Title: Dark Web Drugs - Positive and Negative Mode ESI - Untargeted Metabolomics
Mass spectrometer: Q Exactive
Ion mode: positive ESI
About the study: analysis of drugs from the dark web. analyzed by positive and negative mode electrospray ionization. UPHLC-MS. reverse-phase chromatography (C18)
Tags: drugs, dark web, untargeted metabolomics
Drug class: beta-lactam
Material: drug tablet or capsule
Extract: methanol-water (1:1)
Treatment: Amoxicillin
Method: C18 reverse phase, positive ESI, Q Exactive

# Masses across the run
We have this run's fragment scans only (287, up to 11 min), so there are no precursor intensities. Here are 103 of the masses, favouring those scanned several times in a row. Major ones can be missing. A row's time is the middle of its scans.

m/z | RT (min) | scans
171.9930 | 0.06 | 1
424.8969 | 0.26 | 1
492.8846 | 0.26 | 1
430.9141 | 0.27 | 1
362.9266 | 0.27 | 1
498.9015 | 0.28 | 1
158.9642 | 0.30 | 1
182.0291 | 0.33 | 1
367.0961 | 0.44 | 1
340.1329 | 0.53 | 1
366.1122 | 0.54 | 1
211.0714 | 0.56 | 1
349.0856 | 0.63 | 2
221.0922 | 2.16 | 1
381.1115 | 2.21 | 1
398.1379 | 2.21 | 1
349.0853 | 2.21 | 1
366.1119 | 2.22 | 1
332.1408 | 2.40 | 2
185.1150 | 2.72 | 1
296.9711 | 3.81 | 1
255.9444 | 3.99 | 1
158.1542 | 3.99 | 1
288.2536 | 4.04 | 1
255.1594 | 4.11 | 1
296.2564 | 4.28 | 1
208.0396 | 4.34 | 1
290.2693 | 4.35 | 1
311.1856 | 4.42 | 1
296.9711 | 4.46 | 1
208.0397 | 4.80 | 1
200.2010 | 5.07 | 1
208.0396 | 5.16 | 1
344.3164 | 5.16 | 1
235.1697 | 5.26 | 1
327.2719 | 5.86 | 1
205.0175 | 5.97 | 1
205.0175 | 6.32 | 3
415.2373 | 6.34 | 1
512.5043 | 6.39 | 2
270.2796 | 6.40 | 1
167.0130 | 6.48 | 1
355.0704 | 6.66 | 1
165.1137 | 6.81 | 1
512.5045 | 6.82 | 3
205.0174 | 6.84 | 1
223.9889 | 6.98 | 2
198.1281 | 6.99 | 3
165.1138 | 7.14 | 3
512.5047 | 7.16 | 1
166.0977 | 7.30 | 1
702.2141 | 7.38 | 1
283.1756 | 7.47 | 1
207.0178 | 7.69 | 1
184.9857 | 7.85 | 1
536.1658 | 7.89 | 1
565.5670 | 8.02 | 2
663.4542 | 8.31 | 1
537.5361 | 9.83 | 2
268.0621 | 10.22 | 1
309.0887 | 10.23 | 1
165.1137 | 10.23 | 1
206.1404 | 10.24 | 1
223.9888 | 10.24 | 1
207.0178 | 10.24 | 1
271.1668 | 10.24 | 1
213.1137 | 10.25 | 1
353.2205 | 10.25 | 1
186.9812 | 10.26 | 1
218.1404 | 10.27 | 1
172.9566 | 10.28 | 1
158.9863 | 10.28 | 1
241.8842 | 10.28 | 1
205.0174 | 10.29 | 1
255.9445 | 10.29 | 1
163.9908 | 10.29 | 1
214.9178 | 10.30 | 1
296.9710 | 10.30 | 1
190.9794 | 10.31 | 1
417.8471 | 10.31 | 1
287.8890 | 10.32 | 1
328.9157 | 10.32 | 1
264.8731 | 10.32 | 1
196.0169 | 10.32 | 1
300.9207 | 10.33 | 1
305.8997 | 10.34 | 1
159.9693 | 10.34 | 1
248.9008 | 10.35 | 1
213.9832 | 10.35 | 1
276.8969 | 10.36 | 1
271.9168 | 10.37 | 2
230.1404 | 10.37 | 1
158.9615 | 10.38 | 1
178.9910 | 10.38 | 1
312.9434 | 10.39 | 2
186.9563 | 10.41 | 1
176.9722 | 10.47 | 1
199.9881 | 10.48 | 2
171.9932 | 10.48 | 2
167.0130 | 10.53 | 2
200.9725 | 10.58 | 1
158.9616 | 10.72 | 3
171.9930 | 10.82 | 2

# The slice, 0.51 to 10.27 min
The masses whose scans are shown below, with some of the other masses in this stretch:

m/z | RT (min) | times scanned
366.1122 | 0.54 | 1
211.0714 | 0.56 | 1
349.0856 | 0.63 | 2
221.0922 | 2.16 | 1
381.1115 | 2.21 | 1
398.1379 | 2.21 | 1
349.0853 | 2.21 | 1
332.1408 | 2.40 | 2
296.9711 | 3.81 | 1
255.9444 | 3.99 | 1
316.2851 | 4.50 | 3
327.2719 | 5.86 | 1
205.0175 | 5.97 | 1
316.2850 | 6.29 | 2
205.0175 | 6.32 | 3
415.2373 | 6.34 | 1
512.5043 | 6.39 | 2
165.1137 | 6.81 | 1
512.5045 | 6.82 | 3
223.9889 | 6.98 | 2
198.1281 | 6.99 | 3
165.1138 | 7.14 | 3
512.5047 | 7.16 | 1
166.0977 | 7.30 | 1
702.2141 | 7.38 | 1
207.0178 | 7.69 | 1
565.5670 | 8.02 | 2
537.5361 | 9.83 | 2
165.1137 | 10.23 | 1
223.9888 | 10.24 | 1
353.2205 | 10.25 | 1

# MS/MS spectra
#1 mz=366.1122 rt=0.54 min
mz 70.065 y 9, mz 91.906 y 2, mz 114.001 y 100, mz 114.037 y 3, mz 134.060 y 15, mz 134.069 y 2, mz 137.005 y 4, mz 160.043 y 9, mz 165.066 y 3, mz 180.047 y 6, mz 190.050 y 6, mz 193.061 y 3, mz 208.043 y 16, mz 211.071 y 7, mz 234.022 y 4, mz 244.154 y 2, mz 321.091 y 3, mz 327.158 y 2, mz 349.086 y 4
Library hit: Amoxicillin; C16H19N3O5S; [M+H]+; CC1(C)SC2C(NC(=O)C(N)c3ccc(O)cc3)C(=O)N2C1C(=O)O.
Annotated peaks:
  349.086 C16H17N2O5S+
  321.091 C15H17N2O4S+
  234.022 C11H8NO3S+
  211.071 C9H11N2O4+
  208.043 C10H10NO2S+
  193.061 C9H9N2O3+
  190.050 C10H8NO3+
  180.047 C9H10NOS+
  165.066 C8H9N2O2+ from *NC(=O)C(N)c1ccc(O)cc1
  160.043 C6H10NO2S+
  137.005 C7H5OS+
  134.060 C8H8NO+
  114.001 C4H4NOS+
  70.065 C4H8N+

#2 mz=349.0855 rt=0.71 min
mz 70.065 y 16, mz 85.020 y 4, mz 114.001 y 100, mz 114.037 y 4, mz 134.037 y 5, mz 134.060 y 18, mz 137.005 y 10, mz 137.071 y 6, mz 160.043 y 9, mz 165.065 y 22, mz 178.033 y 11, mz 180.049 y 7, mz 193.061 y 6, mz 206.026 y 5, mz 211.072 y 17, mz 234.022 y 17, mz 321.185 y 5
Appears at about the same time as scan 1, and together they fit one molecule, C16H19N3O5S, as [M+H]+ there and [M+H-NH3]+ here. That would make the ion C16H17N2O5S+.
Annotated peaks:
  234.022 C11H8NO3S+
  211.072 C9H11N2O4+
  206.026 C10H8NO2S+
  193.061 C9H9N2O3+
  180.049 C9H10NOS+
  178.033 C9H8NOS+
  165.065 C8H9N2O2+
  160.043 C6H10NO2S+
  137.071 C7H9N2O+
  137.005 C7H5OS+
  134.060 C8H8NO+
  114.037 C5H8NS+
  114.001 C4H4NOS+
  70.065 C4H8N+

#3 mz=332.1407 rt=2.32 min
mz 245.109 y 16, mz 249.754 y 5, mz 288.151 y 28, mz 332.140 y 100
Likely formula C17H18FN3O3 ([M+H]+, ion C17H19FN3O3+). (p = 1.00).
Annotated peaks:
  332.140 precursor
  288.151 C16H19FN3O+
  245.109 C14H14FN2O+

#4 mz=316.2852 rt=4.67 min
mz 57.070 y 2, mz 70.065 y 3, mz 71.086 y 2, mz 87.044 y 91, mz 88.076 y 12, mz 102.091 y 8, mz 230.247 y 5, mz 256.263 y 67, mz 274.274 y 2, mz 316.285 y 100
Likely formula C18H37NO3 ([M+H]+, ion C18H38NO3+). (p = 0.81).
Candidates for C18H37NO3 [M+H]+, with the chance of each:
  52% 2-[dodecyl(2-hydroxyethyl)amino]ethyl acetate, CCCCCCCCCCCCN(CCO)CCOC(C)=O
  48% something else
Annotated peaks:
  316.285 precursor
  256.263 C16H34NO+
  230.247 C14H32NO+
  102.091 C5H12NO+
  88.076 C4H10NO+
  87.044 C4H7O2+

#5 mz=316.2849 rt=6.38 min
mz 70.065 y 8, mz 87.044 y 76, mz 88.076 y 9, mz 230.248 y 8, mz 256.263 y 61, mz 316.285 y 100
Likely formula C18H37NO3 ([M+H]+, ion C18H38NO3+). (p = 0.81).
Candidates for C18H37NO3 [M+H]+, with the chance of each:
  52% 2-[dodecyl(2-hydroxyethyl)amino]ethyl acetate, CCCCCCCCCCCCN(CCO)CCOC(C)=O
  48% something else
Annotated peaks:
  316.285 precursor
  256.263 C16H34NO+
  230.248 C14H32NO+
  88.076 C4H10NO+
  87.044 C4H7O2+
  70.065 C4H8N+

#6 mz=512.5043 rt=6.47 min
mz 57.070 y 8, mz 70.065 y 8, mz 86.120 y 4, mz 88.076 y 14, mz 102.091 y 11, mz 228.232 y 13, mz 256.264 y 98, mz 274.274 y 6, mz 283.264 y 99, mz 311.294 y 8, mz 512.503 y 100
Ion formula C32H66NO3+; adduct and structure open. (p = 0.99).
Annotated peaks:
  512.503 precursor
  311.294 C20H39O2+
  283.264 C18H35O2+
  274.274 C16H36NO2+
  256.264 C16H34NO+
  228.232 C14H30NO+
  102.091 C5H12NO+
  88.076 C4H10NO+
  70.065 C4H8N+
  57.070 C4H9+

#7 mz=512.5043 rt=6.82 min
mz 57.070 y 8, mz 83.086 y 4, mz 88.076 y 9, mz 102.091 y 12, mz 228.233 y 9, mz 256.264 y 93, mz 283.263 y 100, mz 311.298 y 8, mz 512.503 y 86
Ion formula C32H66NO3+; adduct and structure open. (p = 0.99).
Annotated peaks:
  512.503 precursor
  283.263 C18H35O2+
  256.264 C16H34NO+
  102.091 C5H12NO+
  88.076 C4H10NO+
  83.086 C6H11+
  57.070 C4H9+

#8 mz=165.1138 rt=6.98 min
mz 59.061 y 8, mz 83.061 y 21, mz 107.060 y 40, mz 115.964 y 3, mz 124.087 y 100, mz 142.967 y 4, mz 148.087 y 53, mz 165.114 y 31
Ion formula C8H13N4+; adduct and structure open. (p = 1.00).
Annotated peaks:
  165.114 precursor
  148.087 C8H10N3+
  124.087 C6H10N3+
  107.060 C6H7N2+
  83.061 C4H7N2+
  59.061 C2H7N2+

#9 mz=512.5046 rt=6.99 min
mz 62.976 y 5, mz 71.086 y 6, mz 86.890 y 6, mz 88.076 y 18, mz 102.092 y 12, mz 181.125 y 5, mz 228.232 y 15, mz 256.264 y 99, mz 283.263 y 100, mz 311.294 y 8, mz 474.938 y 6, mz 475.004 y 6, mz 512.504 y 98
Ion formula C32H66NO3+; adduct and structure open. (p = 0.99).
Annotated peaks:
  512.504 precursor
  311.294 C20H39O2+
  283.263 C18H35O2+
  256.264 C16H34NO+
  228.232 C14H30NO+
  102.092 C5H12NO+
  88.076 C4H10NO+
  71.086 C5H11+

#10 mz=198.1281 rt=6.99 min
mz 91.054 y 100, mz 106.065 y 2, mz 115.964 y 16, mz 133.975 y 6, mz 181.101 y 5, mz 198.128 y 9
Ion formula C14H16N+; adduct and structure open. (p = 1.00). Likely class: Benzene and substituted derivatives.
Annotated peaks:
  198.128 precursor
  181.101 C14H13+
  91.054 C7H7+

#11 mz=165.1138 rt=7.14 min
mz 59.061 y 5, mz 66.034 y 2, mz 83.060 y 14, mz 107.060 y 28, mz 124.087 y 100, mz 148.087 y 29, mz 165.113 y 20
Ion formula C8H13N4+; adduct and structure open. (p = 1.00).
Annotated peaks:
  165.113 precursor
  148.087 C8H10N3+
  124.087 C6H10N3+
  107.060 C6H7N2+
  83.060 C4H7N2+
  59.061 C2H7N2+

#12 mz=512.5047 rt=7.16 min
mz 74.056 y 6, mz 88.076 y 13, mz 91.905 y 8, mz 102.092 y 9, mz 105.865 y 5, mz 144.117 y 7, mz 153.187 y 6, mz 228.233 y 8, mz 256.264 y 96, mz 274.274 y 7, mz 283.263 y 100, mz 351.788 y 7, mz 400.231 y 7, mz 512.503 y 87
Ion formula C32H66NO3+; adduct and structure open. (p = 0.99).
Annotated peaks:
  512.503 precursor
  283.263 C18H35O2+
  274.274 C16H36NO2+
  256.264 C16H34NO+
  102.092 C5H12NO+
  88.076 C4H10NO+

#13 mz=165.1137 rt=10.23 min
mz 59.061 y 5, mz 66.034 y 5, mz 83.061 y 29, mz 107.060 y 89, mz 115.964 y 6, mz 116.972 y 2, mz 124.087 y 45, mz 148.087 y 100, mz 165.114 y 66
Ion formula C8H13N4+; adduct and structure open. (p = 1.00).
Annotated peaks:
  165.114 precursor
  148.087 C8H10N3+
  124.087 C6H10N3+
  107.060 C6H7N2+
  83.061 C4H7N2+
  66.034 C4H4N+
  59.061 C2H7N2+

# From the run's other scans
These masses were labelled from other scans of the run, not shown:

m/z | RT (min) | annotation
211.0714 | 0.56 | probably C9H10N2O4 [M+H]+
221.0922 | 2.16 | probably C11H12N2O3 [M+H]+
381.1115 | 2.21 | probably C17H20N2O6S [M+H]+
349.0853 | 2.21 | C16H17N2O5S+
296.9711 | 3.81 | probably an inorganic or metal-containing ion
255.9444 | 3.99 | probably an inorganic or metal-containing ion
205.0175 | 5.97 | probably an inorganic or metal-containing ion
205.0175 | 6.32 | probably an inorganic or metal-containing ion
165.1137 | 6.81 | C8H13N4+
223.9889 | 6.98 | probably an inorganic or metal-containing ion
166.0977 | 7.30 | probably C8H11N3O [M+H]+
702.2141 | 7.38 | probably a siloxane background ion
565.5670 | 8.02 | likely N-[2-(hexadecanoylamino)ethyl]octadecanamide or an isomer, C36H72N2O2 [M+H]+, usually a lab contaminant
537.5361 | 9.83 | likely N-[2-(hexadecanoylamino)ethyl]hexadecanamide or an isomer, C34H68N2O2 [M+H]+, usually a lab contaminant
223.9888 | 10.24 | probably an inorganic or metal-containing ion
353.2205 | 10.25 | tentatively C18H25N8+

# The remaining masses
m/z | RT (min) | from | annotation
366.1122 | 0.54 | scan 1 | putatively Amoxicillin, C16H19N3O5S [M+H]+
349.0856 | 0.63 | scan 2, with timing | probably [M+H-NH3]+ of the molecule that gives 366.1122 (putatively Amoxicillin)
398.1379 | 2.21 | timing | probably [M+NH4]+ of the molecule that gives 381.1115 (C17H20N2O6S)
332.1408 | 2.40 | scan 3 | probably C17H18FN3O3 [M+H]+
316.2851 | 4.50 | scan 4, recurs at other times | probably C18H37NO3 [M+H]+ (perhaps background, or a peak's tail)
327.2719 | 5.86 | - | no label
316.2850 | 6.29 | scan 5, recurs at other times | probably C18H37NO3 [M+H]+ (perhaps background, or a peak's tail)
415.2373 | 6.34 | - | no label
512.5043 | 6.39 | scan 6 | C32H66NO3+
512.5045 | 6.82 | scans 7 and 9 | C32H66NO3+
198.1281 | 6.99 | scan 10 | C14H16N+
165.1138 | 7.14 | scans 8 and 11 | C8H13N4+
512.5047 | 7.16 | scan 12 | C32H66NO3+
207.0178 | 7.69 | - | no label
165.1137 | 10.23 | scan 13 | C8H13N4+

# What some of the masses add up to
- At 0.54 min, 2 masses probably come from one molecule, putatively Amoxicillin (C16H19N3O5S): 366.1122 [M+H]+ and 349.0856 [M+H-NH3]+.
- At 2.21 min, 2 masses probably come from one molecule, C17H20N2O6S: 381.1115 [M+H]+ and 398.1379 [M+NH4]+.